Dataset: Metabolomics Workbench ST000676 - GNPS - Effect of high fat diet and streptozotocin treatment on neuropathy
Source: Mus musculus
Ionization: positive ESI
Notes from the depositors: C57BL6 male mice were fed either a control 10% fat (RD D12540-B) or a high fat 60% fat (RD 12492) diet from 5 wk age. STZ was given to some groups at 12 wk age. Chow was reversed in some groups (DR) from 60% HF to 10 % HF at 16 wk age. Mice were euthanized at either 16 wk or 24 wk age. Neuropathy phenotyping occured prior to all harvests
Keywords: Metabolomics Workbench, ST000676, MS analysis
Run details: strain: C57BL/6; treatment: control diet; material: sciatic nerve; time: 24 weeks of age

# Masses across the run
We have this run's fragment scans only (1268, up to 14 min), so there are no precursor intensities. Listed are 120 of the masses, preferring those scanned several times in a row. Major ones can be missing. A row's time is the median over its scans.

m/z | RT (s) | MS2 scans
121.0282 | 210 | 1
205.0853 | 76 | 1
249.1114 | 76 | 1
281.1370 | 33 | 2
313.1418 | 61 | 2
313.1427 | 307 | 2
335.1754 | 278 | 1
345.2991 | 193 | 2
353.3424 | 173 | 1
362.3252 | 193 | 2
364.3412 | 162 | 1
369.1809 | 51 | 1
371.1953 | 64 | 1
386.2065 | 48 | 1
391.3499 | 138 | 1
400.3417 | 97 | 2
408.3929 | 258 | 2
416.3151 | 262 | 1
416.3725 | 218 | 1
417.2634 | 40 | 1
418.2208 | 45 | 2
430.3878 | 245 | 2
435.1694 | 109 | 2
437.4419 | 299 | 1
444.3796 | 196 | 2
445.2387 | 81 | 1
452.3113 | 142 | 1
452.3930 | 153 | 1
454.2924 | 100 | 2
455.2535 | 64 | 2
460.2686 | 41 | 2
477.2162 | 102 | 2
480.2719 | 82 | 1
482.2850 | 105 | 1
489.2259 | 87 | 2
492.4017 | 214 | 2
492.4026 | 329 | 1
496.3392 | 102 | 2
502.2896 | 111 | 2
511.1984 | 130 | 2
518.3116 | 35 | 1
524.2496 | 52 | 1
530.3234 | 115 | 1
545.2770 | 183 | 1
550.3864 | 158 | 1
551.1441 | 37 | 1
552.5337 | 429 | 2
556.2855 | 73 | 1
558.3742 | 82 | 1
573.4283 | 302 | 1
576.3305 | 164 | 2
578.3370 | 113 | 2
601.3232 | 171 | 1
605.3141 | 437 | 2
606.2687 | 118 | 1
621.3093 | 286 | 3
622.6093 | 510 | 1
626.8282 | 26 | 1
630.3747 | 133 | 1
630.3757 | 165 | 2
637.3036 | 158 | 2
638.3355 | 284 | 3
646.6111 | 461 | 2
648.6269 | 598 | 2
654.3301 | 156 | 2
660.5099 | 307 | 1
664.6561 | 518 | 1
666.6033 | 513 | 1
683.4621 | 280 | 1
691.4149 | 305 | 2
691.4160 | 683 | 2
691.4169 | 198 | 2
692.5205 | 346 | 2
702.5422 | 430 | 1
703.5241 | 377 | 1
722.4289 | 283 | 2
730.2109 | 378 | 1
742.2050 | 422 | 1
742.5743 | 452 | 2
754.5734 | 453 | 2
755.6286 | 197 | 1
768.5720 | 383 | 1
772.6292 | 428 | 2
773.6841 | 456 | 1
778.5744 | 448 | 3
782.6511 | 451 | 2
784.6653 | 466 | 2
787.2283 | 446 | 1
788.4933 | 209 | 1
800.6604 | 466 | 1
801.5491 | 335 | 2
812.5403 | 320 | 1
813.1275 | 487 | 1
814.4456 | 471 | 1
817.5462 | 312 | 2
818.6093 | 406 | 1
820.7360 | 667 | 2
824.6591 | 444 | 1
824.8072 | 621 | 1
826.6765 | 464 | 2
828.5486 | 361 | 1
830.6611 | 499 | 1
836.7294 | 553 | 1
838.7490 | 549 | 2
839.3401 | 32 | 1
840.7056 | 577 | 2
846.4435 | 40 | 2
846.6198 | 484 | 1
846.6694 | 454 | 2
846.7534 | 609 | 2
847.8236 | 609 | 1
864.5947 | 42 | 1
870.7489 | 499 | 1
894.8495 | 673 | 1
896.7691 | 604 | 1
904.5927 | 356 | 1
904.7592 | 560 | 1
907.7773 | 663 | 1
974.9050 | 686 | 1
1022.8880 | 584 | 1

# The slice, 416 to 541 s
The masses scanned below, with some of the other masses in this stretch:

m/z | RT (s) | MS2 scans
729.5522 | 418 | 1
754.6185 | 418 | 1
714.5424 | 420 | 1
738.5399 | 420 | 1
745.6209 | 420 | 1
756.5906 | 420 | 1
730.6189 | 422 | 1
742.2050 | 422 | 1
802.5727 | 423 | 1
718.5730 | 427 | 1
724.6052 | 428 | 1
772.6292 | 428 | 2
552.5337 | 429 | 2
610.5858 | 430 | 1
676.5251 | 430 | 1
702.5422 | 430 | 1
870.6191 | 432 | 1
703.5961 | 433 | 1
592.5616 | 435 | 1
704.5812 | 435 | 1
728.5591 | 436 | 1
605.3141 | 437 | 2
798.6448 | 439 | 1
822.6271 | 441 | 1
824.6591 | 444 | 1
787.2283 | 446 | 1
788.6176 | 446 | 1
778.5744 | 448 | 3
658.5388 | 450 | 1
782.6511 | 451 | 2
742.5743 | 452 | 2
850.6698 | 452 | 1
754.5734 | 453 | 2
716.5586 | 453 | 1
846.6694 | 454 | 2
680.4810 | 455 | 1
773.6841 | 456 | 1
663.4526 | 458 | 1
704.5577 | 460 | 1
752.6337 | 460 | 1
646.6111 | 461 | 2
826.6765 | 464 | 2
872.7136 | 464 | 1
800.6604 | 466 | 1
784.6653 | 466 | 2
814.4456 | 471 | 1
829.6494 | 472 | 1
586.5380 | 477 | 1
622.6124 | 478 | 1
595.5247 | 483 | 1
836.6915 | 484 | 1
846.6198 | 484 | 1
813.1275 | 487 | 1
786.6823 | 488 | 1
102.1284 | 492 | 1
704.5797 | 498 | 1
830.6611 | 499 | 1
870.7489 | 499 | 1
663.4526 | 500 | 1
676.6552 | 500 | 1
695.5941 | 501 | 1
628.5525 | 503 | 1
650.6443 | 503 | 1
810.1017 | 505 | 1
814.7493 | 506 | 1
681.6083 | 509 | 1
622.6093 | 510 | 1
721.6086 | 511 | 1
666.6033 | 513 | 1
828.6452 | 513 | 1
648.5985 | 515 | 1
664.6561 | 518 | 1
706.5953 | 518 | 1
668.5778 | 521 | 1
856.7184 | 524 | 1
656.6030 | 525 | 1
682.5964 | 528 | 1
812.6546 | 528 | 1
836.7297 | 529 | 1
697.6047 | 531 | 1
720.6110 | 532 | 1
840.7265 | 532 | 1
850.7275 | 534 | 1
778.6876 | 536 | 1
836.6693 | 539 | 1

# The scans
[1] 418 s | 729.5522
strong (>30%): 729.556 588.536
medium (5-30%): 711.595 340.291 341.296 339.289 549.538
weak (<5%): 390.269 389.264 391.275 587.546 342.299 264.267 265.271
Tentative composition C40H78N2O7P+.
Peak formulas, by exact mass: 264.267 = C18H34N+; 339.289 = C21H39O3+; 588.536 = C38H70NO3+ (C2H8NO4P lost); 729.556 = C40H78N2O7P+ (precursor)

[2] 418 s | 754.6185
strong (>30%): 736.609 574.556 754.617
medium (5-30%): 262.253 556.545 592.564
A weak lead: HexCer 38:2;O2, C44H83NO8, [M+H]+.
Peak formulas, by exact mass: 262.253 = C18H32N+; 556.545 = C38H70NO+ (C6H14O7 lost); 574.556 = C38H72NO2+ (C6H12O6 lost); 592.564 = C38H74NO3+ (C6H10O5 lost); 736.609 = C44H82NO7+ (H2O lost); 754.617 = C44H84NO8+ (precursor)

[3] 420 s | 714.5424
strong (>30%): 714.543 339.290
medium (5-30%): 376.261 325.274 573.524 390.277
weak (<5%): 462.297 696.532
Tentative composition C40H77NO7P+.
Peak formulas, by exact mass: 325.274 = C20H37O3+; 339.290 = C21H39O3+; 462.297 = C23H45NO6P+; 573.524 = C38H69O3+ (C2H8NO4P lost); 696.532 = C40H75NO6P+ (H2O lost); 714.543 = C40H77NO7P+ (precursor)

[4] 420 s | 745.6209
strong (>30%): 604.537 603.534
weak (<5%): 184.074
Tentative composition C42H86N2O6P+.

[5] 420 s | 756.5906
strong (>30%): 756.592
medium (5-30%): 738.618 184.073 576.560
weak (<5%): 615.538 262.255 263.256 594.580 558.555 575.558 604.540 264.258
Tentative composition C43H83NO7P+.

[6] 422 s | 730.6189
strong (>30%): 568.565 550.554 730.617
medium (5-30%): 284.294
Probably HexCer 36:0;O2, C42H83NO8, as [M+H]+.
Peak formulas, by exact mass: 284.294 = C18H38NO+; 550.554 = C36H72NO2+ (C6H12O6 lost); 568.565 = C36H74NO3+ (C6H10O5 lost); 730.617 = C42H84NO8+ (precursor)

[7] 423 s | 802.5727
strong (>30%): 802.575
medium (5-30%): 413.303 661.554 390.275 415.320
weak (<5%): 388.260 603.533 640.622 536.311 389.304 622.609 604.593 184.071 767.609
Tentative composition C47H81NO7P+. Likely class: Glycerophospholipids.
Peak formulas, by exact mass: 388.260 = C20H39NO4P+; 389.304 = C25H41O3+; 390.275 = C20H41NO4P+; 415.320 = C27H43O3+; 536.311 = C29H47NO6P+; 603.533 = C39H71O4+ (C8H10NO3P lost); 661.554 = C45H73O3+ (C2H8NO4P lost); 802.575 = C47H81NO7P+ (precursor)

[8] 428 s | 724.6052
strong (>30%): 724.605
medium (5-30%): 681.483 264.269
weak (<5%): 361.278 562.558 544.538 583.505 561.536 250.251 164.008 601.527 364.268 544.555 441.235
Composition C43H82NO7+; not identified further.

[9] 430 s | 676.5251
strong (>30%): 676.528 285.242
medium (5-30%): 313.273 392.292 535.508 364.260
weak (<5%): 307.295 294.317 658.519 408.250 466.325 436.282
A weak lead: PE O-32:1, C37H74NO7P, [M+H]+.
Peak formulas, by exact mass: 285.242 = C17H33O3+; 294.317 = C20H40N+; 313.273 = C19H37O3+; 364.260 = C18H39NO4P+; 392.292 = C20H43NO4P+; 408.250 = C19H39NO6P+; 436.282 = C21H43NO6P+; 535.508 = C35H67O3+ (C2H8NO4P lost); 658.519 = C37H73NO6P+ (H2O lost); 676.528 = C37H75NO7P+ (precursor)

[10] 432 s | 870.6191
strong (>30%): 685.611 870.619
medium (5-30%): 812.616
A weak lead: PS 42:3, C48H88NO10P, [M+H]+.
Peak formulas, by exact mass: 685.611 = C45H81O4+ (C3H8NO6P lost); 812.616 = C46H87NO8P+ (C2H2O2 lost); 870.619 = C48H89NO10P+ (precursor)

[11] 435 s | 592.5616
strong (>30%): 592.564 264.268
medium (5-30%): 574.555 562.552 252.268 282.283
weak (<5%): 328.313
A weak lead: Cer 38:2;O2, C38H73NO3, [M+H]+.
Peak formulas, by exact mass: 252.268 = C17H34N+; 264.268 = C18H34N+; 574.555 = C38H72NO2+ (H2O lost); 592.564 = C38H74NO3+ (precursor)

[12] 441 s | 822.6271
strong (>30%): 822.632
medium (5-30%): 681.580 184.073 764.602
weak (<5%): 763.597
Tentative composition C48H87NO7P+. What was isolated is the M+2 isotope of that ion.

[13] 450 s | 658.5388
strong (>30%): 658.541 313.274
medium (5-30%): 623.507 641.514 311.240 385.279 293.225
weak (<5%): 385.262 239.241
Tentative composition C41H72NO5+.
Peak formulas, by exact mass: 293.225 = C22H29+; 313.274 = C19H37O3+; 641.514 = C41H69O5+ (NH3 lost); 658.541 = C41H72NO5+ (precursor)

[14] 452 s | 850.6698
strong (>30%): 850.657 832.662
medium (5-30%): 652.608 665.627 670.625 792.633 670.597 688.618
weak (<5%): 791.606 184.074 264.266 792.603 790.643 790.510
Probably HexCer 44:4;O3, C50H91NO9, as [M+H]+.
Peak formulas, by exact mass: 670.597 = C40H80NO6+ (C10H12O3 lost); 670.625 = C48H80N+; 791.606 = C47H83O9+ (C3H9N lost); 792.633 = C47H86NO8+ (C3H6O lost); 832.662 = C50H90NO8+ (H2O lost)

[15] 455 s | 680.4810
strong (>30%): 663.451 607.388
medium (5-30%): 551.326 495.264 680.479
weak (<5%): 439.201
Likely Tris(2,4-di-tert-butylphenyl)phosphate, CC(C)(C)c1ccc(OP(=O)(Oc2ccc(C(C)(C)C)cc2C(C)(C)C)Oc2ccc(C(C)(C)C)cc2C(C)(C)C)c(C(C)(C)C)c1 or a close isomer (C42H63O4P, [M+NH4]+). Likely class: Organic phosphoric acids and derivatives.
Candidates for C42H63O4P [M+NH4]+, with the chance of each: Tris(2,4-di-tert-butylphenyl)phosphate, CC(C)(C)c1ccc(OP(=O)(Oc2ccc(C(C)(C)C)cc2C(C)(C)C)Oc2ccc(C(C)(C)C)cc2C(C)(C)C)c(C(C)(C)C)c1 0.44; tris(3,5-ditert-butylphenyl) phosphate, CC(C)(C)c1cc(OP(=O)(Oc2cc(C(C)(C)C)cc(C(C)(C)C)c2)Oc2cc(C(C)(C)C)cc(C(C)(C)C)c2)cc(C(C)(C)C)c1 0.04; not listed 0.52
Peak formulas, by exact mass: 439.201 = C26H32O4P+; 495.264 = C30H40O4P+ (C12H27N lost); 551.326 = C34H48O4P+ (C8H19N lost); 607.388 = C38H56O4P+ (C4H11N lost); 663.451 = C42H64O4P+ (NH3 lost); 680.479 = C42H67NO4P+ (precursor)

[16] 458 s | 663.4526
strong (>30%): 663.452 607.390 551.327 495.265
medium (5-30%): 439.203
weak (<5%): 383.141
Appears at about the same time as scan 15, and the two masses fit one molecule, C42H63O4P, as [M+NH4]+ there and [M+H]+ here. Level 2: Tris(2,4-di-tert-butylphenyl)phosphate | C42H63O4P | [M+H]+ | CC(C)(C)c1ccc(OP(=O)(Oc2ccc(C(C)(C)C)cc2C(C)(C)C)Oc2ccc(C(C)(C)C)cc2C(C)(C)C)c(C(C)(C)C)c1 A positional isomer or stereoisomer could give the same spectrum. Class: Organic phosphoric acids and derivatives.
Peak formulas, by exact mass: 383.141 = C22H24O4P+; 439.203 = C26H32O4P+; 495.265 = C30H40O4P+ (C12H24 lost); 551.327 = C34H48O4P+ (C8H16 lost); 607.390 = C38H56O4P+ (C4H8 lost); 663.452 = C42H64O4P+ (precursor)

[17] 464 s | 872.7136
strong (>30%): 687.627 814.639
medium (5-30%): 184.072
Tentative composition C50H99NO8P+.
Peak formulas, by exact mass: 687.627 = C45H83O4+

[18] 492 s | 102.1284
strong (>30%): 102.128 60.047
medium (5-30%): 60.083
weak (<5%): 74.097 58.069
Tentative composition C6H16N+.

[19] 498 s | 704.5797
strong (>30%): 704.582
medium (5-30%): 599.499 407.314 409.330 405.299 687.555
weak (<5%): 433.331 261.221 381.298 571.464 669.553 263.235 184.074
C43H78NO6+; most likely C43H74O6 as [M+NH4]+. No structure assigned. Likely class: Glycerolipids.
Peak formulas, by exact mass: 261.221 = C18H29O+; 381.298 = C23H41O4+; 405.299 = C25H41O4+; 407.314 = C25H43O4+; 409.330 = C25H45O4+; 433.331 = C27H45O4+; 599.499 = C39H67O4+ (C4H11NO2 lost); 687.555 = C43H75O6+ (NH3 lost); 704.582 = C43H78NO6+ (precursor)

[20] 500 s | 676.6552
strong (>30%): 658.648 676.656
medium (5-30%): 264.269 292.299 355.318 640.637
A weak lead: Cer 44:2;O2, C44H85NO3, [M+H]+.
Peak formulas, by exact mass: 264.269 = C18H34N+; 292.299 = C20H38N+; 640.637 = C44H82NO+ (2 H2O lost); 658.648 = C44H84NO2+ (H2O lost); 676.656 = C44H86NO3+ (precursor)

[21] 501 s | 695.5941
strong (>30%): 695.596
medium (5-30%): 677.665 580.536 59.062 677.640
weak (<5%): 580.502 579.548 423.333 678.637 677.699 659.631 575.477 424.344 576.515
Reads as inorganic or metal-containing ion.

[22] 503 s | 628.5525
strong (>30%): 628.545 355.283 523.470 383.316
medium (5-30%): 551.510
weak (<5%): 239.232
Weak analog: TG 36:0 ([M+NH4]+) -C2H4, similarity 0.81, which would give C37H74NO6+. Ranked ion formulas (unconfirmed): C37H74NO6+, score 0.68. If C37H74NO6+: peaks explained: 523.470 C33H63O4+, 383.316 C23H43O4+, 355.283 C21H39O4+.

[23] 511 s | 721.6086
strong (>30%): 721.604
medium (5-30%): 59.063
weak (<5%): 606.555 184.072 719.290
Composition C43H81N2O6+; not identified further. This ion alone may not settle the call.

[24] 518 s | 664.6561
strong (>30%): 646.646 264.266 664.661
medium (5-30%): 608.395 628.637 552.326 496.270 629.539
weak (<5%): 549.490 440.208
Precursor loses H2O to 646.646, 2 H2O to 628.637.

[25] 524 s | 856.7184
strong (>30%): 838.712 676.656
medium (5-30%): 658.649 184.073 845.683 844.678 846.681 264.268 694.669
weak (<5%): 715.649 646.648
A weak lead: HexCer 44:1;O3, C50H97NO9, [M+H]+.
Peak formulas, by exact mass: 264.268 = C18H34N+; 646.648 = C43H84NO2+; 658.649 = C44H84NO2+ (C6H14O7 lost); 676.656 = C44H86NO3+ (C6H12O6 lost); 694.669 = C44H88NO4+ (C6H10O5 lost); 838.712 = C50H96NO8+ (H2O lost)

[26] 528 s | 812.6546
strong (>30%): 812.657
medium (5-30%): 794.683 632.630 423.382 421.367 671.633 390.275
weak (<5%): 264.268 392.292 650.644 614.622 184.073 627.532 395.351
Composition C47H91NO7P+; not identified further. Likely class: Glycerophospholipids.
Peak formulas, by exact mass: 184.073 = C5H15NO4P+; 264.268 = C18H34N+; 390.275 = C20H41NO4P+; 392.292 = C20H43NO4P+; 395.351 = C25H47O3+; 421.367 = C27H49O3+; 423.382 = C27H51O3+; 614.622 = C42H80NO+ (C5H11O6P lost); 632.630 = C42H82NO2+ (C5H9O5P lost); 650.644 = C42H84NO3+ (C5H7O4P lost); 671.633 = C45H83O3+ (C2H8NO4P lost); 812.657 = C47H91NO7P+ (precursor)

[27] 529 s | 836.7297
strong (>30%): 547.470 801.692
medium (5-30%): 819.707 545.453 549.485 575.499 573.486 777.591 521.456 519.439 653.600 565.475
Tentative composition C51H98NO7+.
Peak formulas, by exact mass: 519.439 = C33H59O4+; 521.456 = C33H61O4+; 547.470 = C35H63O4+; 549.485 = C35H65O4+; 801.692 = C51H93O6+ (H2O + NH3 lost); 819.707 = C51H95O7+ (NH3 lost)

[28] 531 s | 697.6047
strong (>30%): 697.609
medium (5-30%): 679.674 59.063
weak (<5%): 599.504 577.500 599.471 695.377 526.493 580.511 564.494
Reads as inorganic or metal-containing ion.

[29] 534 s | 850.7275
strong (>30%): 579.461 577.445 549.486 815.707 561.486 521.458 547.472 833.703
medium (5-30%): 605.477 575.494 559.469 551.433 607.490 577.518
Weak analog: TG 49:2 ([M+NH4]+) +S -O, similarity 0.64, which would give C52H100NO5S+. Precursor loses NH3 to 833.703.

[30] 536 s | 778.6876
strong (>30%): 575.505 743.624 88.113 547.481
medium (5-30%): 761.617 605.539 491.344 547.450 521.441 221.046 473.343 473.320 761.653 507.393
Tentative composition C48H92NO6+.

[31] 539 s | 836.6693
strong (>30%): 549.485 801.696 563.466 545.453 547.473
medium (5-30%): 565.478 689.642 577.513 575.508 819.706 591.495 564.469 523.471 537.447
Tentative composition C53H90NO6+.
Peak formulas, by exact mass: 523.471 = C33H63O4+; 545.453 = C35H61O4+; 547.473 = C35H63O4+; 549.485 = C35H65O4+; 563.466 = C35H63O5+; 575.508 = C40H65NO+•; 591.495 = C37H67O5+; 689.642 = C45H85O4+ (C8H5NO2 lost)

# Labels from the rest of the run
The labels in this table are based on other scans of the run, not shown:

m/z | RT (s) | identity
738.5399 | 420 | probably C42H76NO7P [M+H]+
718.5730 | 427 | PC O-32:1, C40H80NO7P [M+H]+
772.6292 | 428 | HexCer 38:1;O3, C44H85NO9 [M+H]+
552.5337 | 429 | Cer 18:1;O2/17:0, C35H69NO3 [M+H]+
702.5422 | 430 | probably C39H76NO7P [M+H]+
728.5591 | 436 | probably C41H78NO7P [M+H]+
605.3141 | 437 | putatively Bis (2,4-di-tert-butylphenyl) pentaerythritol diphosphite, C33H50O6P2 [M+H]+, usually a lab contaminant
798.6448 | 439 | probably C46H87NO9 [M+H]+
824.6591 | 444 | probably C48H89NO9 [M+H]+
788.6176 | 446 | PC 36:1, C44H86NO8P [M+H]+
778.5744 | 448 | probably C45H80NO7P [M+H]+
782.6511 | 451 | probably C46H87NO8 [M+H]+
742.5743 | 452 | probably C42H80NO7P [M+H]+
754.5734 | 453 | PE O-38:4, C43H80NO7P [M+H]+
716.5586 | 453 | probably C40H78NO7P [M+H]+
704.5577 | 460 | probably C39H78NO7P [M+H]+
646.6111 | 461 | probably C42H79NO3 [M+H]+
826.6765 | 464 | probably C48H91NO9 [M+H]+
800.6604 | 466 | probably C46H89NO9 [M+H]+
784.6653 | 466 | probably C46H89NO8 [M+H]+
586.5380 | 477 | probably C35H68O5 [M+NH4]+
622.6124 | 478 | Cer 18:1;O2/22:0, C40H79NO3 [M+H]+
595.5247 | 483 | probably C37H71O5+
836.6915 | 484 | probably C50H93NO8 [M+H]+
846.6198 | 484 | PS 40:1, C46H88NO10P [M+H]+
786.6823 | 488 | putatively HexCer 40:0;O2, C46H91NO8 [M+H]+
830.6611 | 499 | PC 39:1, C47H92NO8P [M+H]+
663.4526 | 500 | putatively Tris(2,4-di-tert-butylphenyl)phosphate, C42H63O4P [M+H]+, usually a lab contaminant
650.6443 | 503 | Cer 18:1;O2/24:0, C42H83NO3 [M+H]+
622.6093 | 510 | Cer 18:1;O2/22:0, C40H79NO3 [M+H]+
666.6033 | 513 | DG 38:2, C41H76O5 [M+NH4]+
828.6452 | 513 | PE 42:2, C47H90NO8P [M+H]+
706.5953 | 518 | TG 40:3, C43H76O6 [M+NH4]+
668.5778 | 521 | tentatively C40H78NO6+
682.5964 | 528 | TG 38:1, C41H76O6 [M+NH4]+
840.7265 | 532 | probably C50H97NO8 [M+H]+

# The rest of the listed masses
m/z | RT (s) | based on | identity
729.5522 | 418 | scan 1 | tentatively C40H78N2O7P+
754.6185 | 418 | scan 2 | tentatively HexCer 38:2;O2, C44H83NO8 [M+H]+
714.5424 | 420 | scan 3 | tentatively C40H77NO7P+
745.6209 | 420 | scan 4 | tentatively C42H86N2O6P+
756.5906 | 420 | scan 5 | tentatively C43H83NO7P+
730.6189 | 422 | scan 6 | likely HexCer 36:0;O2, C42H83NO8 [M+H]+
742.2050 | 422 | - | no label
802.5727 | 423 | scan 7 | tentatively C47H81NO7P+
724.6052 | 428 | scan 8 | probably C43H82NO7+
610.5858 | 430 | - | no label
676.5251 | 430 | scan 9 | tentatively PE O-32:1, C37H74NO7P [M+H]+
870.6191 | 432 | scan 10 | tentatively PS 42:3, C48H88NO10P [M+H]+
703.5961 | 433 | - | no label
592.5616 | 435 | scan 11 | tentatively Cer 38:2;O2, C38H73NO3 [M+H]+
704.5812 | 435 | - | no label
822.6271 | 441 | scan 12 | perhaps an isotope peak of C48H87NO7P+
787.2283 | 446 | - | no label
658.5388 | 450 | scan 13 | tentatively C41H72NO5+
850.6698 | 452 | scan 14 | likely HexCer 44:4;O3, C50H91NO9 [M+H]+
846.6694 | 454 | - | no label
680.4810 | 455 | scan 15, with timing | probably [M+NH4]+ of the molecule that gives 663.4526 (putatively Tris(2,4-di-tert-butylphenyl)phosphate), usually a lab contaminant
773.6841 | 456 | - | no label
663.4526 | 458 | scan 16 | putatively Tris(2,4-di-tert-butylphenyl)phosphate, C42H63O4P [M+H]+, usually a lab contaminant
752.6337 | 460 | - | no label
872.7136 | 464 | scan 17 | tentatively C50H99NO8P+
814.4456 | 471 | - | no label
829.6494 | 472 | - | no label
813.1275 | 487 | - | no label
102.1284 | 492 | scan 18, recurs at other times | tentatively C6H16N+ (perhaps background, or a peak's tail)
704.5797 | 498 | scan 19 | probably C43H74O6 [M+NH4]+
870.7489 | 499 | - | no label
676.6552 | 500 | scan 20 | tentatively Cer 44:2;O2, C44H85NO3 [M+H]+
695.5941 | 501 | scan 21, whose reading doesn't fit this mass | no label
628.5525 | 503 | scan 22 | no label
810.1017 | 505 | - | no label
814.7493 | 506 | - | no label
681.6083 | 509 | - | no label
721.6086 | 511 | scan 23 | probably C43H81N2O6+
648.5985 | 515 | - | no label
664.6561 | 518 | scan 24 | no label
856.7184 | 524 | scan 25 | tentatively HexCer 44:1;O3, C50H97NO9 [M+H]+
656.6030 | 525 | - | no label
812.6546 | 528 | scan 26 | C47H91NO7P+
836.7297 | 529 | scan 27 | tentatively C51H98NO7+
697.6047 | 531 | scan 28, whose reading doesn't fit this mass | no label
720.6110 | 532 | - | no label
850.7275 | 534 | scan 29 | no label
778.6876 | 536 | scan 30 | tentatively C48H92NO6+
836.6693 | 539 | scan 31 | tentatively C53H90NO6+

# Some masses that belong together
- At 458 s, 2 masses probably come from one molecule, putatively Tris(2,4-di-tert-butylphenyl)phosphate (C42H63O4P), usually a lab contaminant: 663.4526 [M+H]+ and 680.4810 [M+NH4]+.